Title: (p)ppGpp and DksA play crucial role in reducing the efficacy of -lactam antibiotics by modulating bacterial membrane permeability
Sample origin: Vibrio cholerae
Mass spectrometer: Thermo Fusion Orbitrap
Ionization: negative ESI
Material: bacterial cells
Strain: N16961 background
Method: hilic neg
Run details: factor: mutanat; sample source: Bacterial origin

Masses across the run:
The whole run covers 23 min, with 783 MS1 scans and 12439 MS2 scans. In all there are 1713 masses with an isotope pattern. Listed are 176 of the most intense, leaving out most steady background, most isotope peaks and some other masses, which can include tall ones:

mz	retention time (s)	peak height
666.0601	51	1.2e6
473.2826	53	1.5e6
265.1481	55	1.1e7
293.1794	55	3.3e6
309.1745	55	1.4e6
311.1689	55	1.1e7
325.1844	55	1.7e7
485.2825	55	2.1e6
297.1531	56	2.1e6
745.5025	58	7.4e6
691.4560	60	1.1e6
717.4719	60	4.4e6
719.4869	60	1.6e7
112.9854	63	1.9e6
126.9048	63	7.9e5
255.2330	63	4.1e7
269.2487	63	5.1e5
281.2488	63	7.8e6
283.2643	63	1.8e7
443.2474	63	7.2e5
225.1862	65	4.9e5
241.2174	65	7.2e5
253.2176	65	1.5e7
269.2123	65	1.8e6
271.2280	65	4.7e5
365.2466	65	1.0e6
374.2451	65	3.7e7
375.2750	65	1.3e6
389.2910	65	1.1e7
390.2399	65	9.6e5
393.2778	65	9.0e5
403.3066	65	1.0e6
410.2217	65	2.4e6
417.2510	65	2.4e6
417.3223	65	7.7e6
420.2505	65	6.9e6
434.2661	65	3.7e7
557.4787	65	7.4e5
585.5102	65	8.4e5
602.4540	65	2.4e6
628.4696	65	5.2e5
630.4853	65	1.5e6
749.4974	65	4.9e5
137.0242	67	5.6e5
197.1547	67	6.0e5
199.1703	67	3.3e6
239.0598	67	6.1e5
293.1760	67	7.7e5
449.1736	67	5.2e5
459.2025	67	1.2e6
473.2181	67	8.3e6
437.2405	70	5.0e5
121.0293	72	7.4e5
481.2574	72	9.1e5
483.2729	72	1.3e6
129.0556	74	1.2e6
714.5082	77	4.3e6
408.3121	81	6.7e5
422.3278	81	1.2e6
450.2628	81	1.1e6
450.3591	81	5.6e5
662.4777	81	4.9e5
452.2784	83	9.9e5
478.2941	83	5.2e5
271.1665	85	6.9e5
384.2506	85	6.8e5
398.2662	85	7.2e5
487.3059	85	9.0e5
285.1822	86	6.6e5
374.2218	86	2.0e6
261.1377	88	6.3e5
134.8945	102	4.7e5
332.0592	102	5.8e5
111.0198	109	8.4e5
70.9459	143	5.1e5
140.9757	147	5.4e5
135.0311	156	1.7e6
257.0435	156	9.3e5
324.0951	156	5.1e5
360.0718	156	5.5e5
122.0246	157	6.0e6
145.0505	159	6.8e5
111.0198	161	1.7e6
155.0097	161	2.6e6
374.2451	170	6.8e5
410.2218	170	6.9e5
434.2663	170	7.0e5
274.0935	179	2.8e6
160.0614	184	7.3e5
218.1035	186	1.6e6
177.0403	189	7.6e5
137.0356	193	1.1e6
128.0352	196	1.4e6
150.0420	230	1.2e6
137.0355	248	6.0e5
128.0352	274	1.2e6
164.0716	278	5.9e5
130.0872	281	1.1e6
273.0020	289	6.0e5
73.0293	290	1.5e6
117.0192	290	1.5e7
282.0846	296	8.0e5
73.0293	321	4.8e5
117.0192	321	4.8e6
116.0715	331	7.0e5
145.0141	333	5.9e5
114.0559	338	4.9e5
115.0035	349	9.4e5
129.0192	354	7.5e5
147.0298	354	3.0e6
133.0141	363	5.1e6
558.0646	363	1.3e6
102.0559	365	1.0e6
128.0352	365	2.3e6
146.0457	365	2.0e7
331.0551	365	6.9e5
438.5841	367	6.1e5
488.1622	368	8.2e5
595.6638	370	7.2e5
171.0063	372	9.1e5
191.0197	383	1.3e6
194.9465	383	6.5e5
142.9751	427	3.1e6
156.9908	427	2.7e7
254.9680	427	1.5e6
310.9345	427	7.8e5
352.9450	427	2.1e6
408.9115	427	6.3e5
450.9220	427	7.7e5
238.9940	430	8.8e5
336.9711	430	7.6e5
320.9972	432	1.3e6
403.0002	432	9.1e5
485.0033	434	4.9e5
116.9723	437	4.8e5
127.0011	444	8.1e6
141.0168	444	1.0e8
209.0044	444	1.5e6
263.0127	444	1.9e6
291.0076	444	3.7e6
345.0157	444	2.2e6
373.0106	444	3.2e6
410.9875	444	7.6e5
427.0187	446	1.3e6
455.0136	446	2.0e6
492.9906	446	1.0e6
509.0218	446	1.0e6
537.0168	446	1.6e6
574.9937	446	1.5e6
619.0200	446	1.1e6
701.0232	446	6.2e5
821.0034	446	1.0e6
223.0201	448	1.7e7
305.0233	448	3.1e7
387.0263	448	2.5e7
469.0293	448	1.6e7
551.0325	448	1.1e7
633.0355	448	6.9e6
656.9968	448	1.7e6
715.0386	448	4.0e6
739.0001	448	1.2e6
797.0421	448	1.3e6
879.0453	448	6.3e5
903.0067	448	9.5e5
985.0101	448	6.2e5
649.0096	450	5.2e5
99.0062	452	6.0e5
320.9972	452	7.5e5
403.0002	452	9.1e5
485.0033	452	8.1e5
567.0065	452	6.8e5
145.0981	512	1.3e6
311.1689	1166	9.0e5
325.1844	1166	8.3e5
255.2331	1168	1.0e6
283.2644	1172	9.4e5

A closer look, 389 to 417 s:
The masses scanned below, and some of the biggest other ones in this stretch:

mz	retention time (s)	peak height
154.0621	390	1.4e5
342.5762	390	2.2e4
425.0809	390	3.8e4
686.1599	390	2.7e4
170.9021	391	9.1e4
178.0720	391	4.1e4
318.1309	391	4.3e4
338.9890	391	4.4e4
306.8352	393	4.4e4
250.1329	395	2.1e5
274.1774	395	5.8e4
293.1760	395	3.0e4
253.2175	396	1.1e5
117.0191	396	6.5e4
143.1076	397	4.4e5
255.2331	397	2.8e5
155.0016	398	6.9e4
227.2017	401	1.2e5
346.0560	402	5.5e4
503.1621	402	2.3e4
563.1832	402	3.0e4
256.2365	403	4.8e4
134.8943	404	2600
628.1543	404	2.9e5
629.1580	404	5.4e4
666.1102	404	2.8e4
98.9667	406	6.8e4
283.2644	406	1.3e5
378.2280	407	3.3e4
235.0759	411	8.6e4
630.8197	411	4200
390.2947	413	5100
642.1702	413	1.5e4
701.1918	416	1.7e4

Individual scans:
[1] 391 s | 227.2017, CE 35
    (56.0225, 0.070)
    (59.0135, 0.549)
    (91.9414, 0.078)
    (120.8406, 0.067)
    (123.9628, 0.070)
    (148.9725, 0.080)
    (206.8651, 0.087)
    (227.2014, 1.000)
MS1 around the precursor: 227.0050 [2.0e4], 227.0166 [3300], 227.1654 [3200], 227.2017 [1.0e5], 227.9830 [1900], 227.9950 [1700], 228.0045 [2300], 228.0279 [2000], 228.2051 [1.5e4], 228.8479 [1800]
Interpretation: Ion C14H27O2-, likely [M-H]- of C14H28O2; structure open.
Peak assignments: 59.0135 C2H3O2-; 227.2014 precursor
Candidates for C14H28O2 [M-H]-, with the chance of each: 0.13 Dodecyl acetate, CCCCCCCCCCCCOC(C)=O; 0.87 something else

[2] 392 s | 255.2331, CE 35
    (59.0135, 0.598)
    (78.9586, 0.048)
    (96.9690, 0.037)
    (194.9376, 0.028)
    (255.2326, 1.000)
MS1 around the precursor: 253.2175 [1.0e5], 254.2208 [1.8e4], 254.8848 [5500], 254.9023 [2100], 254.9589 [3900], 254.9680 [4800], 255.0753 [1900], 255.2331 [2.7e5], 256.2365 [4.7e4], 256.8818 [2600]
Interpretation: Ion C16H31O2-, likely [M-H]- of C16H32O2; structure open.
Peak assignments: 59.0135 C2H3O2-; 255.2326 precursor
Candidates for C16H32O2 [M-H]-, with the chance of each: 0.45 Palmitic acid, CCCCCCCCCCCCCCCC(=O)O; 0.05 Tetradecyl acetate, CCCCCCCCCCCCCCOC(C)=O; 0.04 3,13-dimethyltetradecanoic acid, CC(C)CCCCCCCCCC(C)CC(=O)O; 0.46 something else

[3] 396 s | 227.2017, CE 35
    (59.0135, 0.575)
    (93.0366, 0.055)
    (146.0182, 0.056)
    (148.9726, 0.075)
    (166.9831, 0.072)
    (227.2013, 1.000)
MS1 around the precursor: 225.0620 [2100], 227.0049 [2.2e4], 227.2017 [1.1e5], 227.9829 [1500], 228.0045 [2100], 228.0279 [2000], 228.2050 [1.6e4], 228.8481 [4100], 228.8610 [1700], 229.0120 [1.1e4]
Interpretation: Ion C14H27O2-, likely [M-H]- of C14H28O2; structure open.
Peak assignments: 59.0135 C2H3O2-; 227.2013 precursor
Candidates for C14H28O2 [M-H]-, with the chance of each: 0.11 Dodecyl acetate, CCCCCCCCCCCCOC(C)=O; 0.10 Myristic acid, CCCCCCCCCCCCCC(=O)O; 0.79 something else

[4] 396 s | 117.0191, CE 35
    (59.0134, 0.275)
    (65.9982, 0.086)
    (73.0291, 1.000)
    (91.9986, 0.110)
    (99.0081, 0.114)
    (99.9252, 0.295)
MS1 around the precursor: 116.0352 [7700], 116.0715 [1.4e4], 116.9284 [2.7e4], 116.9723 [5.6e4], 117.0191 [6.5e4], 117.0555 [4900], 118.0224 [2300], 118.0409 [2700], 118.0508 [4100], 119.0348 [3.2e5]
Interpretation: The ion is C4H5O4-.
Peak assignments: 59.0134 C2H3O2- loss of C2H2O2; 73.0291 C3H5O2- loss of CO2; 99.0081 C4H3O3- loss of H2O

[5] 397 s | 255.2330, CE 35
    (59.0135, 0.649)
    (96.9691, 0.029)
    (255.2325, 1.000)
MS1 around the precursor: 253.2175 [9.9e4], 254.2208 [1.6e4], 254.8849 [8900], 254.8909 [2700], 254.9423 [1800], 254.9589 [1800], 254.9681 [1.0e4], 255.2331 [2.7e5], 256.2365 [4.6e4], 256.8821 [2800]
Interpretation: Ion C16H31O2-, likely [M-H]- of C16H32O2; structure open.
Peak assignments: 59.0135 C2H3O2-; 255.2325 precursor
Candidates for C16H32O2 [M-H]-, with the chance of each: 0.45 Palmitic acid, CCCCCCCCCCCCCCCC(=O)O; 0.05 Tetradecyl acetate, CCCCCCCCCCCCCCOC(C)=O; 0.04 3,13-dimethyltetradecanoic acid, CC(C)CCCCCCCCCC(C)CC(=O)O; 0.46 something else

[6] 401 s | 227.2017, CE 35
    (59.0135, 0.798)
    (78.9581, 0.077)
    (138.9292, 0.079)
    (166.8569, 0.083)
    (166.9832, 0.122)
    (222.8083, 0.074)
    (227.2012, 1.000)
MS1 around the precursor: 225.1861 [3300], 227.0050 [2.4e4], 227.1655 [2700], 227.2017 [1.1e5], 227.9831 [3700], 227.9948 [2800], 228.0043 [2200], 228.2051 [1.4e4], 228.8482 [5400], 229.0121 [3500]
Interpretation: Ion C14H27O2-, likely [M-H]- of C14H28O2; structure open.
Peak assignments: 59.0135 C2H3O2-; 227.2012 precursor
Candidates for C14H28O2 [M-H]-, with the chance of each: 0.46 Myristic acid, CCCCCCCCCCCCCC(=O)O; 0.54 something else

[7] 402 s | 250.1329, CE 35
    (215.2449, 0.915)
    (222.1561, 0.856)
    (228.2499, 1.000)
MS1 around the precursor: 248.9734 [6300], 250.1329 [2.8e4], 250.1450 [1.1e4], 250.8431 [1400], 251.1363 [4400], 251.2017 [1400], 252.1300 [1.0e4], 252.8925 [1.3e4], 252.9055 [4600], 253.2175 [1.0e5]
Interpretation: Best ion formula, uncertain: C10H21ClN3O2-. Another ion of the same compound would help confirm this.

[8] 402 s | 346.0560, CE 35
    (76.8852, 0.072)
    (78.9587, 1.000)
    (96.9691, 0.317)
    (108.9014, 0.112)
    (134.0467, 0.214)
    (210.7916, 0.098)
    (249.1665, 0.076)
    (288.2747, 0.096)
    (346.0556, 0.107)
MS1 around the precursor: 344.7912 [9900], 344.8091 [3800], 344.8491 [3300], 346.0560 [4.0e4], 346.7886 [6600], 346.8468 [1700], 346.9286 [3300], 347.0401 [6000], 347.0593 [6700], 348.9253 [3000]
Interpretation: The ion is C10H13N5O7P-. Class: Purine nucleotides.
Peak assignments: 78.9587 O3P-; 96.9691 H2O4P-; 134.0467 C5H4N5-; 346.0556 precursor

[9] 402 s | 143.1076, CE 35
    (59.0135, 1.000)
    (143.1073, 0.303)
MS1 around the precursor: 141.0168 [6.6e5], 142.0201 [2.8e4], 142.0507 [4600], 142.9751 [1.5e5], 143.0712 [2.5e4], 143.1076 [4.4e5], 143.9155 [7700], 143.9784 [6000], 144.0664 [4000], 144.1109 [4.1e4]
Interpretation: Ion C8H15O2-, likely [M-H]- of C8H16O2; structure open.
Peak assignments: 59.0135 C2H3O2- loss of C6H12; 143.1073 precursor
Candidates for C8H16O2 [M-H]-, with the chance of each: 0.09 octanoate, CCCCCCCC(=O)O; 0.06 Hexyl acetate, CCCCCCOC(C)=O; 0.03 3,3-dimethylhexanoic acid, CCCC(C)(C)CC(=O)O; 0.03 oct-4-ene-1,2-diol, CCCC=CCC(O)CO; 0.03 3,5-dimethylhexanoic acid, CC(C)CC(C)CC(=O)O; 0.76 something else

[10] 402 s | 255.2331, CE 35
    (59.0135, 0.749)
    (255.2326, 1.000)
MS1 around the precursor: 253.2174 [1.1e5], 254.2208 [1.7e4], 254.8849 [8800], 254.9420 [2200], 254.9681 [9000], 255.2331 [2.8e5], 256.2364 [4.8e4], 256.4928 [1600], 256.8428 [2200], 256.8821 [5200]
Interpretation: Ion C16H31O2-, likely [M-H]- of C16H32O2; structure open.
Peak assignments: 59.0135 C2H3O2-; 255.2326 precursor
Candidates for C16H32O2 [M-H]-, with the chance of each: 0.05 tetradecan-2-yl acetate, CCCCCCCCCCCCC(C)OC(C)=O; 0.04 Tetradecyl acetate, CCCCCCCCCCCCCCOC(C)=O; 0.04 tetradecan-6-yl acetate, CCCCCCCCC(CCCCC)OC(C)=O; 0.04 tetradecan-7-yl acetate, CCCCCCCC(CCCCCC)OC(C)=O; 0.83 something else

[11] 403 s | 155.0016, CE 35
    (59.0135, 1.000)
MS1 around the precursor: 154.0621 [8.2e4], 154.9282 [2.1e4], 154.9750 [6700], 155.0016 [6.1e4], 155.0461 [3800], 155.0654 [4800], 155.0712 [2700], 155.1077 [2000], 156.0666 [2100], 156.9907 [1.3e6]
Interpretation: Best ion formula, uncertain: C3H7O5S-. This spectrum alone may not be enough to confirm it.
Peak assignments: 59.0135 C2H3O2- loss of CH4O3S
Candidates for C3H8O5S [M-H]-, with the chance of each: 0.45 LLQ, O=S(=O)(O)CC(O)CO; 0.03 2,2-dihydroxypropane-1-sulfonic acid, CC(O)(O)CS(=O)(=O)O; 0.52 something else

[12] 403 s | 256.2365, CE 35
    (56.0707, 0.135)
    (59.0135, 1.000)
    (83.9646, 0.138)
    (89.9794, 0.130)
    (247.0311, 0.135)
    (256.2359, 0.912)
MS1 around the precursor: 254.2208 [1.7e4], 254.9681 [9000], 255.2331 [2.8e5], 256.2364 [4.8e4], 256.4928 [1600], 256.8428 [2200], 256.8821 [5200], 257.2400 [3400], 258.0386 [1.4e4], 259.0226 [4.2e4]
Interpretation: The ion is C16H31O2-. What was isolated is the M+1 isotope of that ion.

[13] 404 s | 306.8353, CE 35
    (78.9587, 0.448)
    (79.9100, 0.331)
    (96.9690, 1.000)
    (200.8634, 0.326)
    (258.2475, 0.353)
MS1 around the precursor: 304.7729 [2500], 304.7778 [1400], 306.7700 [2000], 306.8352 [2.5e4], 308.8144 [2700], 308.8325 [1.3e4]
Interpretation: Reads as inorganic or metal-containing ion.

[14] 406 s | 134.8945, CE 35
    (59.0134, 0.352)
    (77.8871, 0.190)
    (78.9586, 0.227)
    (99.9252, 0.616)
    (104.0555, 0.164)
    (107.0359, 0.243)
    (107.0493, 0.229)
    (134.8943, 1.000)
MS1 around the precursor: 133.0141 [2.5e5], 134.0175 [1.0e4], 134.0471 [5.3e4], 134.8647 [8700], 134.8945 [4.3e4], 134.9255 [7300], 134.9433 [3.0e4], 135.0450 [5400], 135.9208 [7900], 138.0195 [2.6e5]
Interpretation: Reads as inorganic or metal-containing ion. This scan alone may not settle the call. The spectrum may be mixed.

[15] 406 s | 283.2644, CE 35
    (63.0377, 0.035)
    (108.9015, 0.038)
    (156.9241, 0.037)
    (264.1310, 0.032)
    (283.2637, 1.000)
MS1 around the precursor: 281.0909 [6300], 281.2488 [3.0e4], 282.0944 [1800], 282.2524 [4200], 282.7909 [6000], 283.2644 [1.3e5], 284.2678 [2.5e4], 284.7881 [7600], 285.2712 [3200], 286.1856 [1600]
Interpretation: Best ion formula, uncertain: C18H35O2-.

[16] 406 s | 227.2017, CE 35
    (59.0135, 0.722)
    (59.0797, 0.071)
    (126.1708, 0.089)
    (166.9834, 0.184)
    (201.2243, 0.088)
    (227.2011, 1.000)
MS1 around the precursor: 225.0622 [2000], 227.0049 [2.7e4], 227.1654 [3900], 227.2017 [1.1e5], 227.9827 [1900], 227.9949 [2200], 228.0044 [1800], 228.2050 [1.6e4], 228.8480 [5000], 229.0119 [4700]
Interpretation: Ion C14H27O2-, likely [M-H]- of C14H28O2; structure open.
Peak assignments: 59.0135 C2H3O2-; 227.2011 precursor
Candidates for C14H28O2 [M-H]-, with the chance of each: 0.25 Dodecyl acetate, CCCCCCCCCCCCOC(C)=O; 0.75 something else

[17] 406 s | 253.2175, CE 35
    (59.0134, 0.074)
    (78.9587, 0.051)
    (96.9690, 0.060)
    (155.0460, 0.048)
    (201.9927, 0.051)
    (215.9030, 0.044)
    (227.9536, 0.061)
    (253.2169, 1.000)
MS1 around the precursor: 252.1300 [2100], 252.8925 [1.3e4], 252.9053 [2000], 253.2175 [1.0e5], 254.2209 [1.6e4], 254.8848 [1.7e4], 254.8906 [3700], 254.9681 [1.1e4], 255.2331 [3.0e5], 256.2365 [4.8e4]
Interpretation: Best ion formula, uncertain: C16H29O2-.

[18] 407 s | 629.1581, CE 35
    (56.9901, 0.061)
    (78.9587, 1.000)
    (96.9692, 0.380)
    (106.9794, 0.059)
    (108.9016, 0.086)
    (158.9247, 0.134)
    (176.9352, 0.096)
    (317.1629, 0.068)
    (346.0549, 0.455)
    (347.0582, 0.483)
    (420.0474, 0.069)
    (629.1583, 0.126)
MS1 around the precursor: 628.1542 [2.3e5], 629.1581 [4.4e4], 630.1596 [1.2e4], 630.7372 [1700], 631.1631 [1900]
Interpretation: Ion C19H32N7O13P2-, likely [M-H]- of C19H33N7O13P2; structure open. What was isolated is the M+1 isotope of that ion.

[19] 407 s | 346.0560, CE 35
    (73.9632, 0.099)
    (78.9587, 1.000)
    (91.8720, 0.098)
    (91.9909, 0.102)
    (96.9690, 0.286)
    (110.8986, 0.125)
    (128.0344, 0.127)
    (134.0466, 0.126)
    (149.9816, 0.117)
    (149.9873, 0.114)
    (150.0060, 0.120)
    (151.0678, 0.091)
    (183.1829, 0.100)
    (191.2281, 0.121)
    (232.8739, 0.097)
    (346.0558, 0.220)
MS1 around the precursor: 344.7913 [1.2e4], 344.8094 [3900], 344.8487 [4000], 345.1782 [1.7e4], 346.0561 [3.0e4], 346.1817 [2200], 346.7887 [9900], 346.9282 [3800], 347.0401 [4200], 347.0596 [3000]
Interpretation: Ion C10H13N5O7P-, likely [M-H]- of C10H14N5O7P; structure open.
Peak assignments: 78.9587 O3P-; 96.9690 H2O4P-; 128.0344 C5H6NO3-; 134.0466 C5H4N5-; 346.0558 precursor
Candidates for C10H14N5O7P [M-H]-, with the chance of each: 0.11 adenosine 5'-monophosphate, Nc1ncnc2c1ncn2C1OC(COP(=O)(O)O)C(O)C1O; 0.06 2'-Deoxyguanosine 5'-monophosphate, Nc1nc(O)c2ncn(C3CC(O)C(COP(=O)(O)O)O3)c2n1; 0.05 2'-Adenylic acid, Nc1ncnc2c1ncn2C1OC(CO)C(O)C1OP(=O)(O)O; 0.78 something else

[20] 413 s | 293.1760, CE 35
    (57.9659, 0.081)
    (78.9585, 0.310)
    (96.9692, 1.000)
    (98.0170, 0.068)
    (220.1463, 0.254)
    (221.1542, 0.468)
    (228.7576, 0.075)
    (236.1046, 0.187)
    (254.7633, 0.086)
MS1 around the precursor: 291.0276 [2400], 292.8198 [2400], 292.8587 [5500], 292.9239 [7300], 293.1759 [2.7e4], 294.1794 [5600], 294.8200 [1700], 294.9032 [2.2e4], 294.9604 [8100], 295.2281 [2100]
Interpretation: The ion is C17H25O4-. Some main peaks are unassigned, so the spectrum may be mixed.

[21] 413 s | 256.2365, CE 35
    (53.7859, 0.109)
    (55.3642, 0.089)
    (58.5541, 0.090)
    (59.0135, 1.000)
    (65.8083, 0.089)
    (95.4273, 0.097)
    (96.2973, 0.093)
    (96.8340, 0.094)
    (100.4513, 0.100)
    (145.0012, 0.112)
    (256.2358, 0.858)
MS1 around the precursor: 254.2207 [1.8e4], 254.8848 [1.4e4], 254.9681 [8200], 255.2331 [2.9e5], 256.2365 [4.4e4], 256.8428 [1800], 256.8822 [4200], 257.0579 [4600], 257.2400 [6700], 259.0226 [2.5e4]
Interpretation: The ion is C16H31O2-. What was isolated is the M+1 isotope of that ion.

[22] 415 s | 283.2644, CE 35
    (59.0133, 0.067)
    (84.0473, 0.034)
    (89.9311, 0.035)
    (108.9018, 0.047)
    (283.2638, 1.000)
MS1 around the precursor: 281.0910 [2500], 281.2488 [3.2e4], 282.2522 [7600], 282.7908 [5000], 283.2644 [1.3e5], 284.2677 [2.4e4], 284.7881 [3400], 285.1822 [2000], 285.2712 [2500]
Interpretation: The ion is C18H35O2-.

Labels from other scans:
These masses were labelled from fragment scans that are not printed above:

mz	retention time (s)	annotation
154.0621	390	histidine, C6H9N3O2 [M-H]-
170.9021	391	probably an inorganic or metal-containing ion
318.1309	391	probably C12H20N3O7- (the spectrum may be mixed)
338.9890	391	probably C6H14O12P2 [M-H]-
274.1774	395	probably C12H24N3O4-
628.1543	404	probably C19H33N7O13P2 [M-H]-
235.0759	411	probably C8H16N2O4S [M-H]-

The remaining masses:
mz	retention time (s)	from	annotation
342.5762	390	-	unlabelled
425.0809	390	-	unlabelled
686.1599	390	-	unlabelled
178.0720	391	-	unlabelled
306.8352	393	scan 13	probably an inorganic or metal-containing ion
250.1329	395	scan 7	tentatively C10H21ClN3O2-
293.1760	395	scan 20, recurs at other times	probably C17H25O4- (the spectrum may be mixed) (perhaps background, or a peak's tail)
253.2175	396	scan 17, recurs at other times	tentatively C16H29O2- (perhaps background, or a peak's tail)
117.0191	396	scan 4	C4H5O4-
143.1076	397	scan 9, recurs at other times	probably C8H16O2 [M-H]- (perhaps background, or a peak's tail)
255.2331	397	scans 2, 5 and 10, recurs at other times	probably C16H32O2 [M-H]- (perhaps background, or a peak's tail)
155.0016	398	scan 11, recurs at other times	tentatively C3H7O5S- (perhaps background, or a peak's tail)
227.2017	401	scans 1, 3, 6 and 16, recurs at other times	probably C14H28O2 [M-H]- (perhaps background, or a peak's tail)
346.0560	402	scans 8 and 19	probably C10H14N5O7P [M-H]-
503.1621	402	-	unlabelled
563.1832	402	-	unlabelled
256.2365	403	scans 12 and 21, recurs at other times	perhaps an isotope peak of C16H31O2- (perhaps background, or a peak's tail)
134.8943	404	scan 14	probably an inorganic or metal-containing ion
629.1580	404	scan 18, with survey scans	probably an isotope peak of 628.1543
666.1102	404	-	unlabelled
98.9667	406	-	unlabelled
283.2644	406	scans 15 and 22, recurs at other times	tentatively C18H35O2- (perhaps background, or a peak's tail)
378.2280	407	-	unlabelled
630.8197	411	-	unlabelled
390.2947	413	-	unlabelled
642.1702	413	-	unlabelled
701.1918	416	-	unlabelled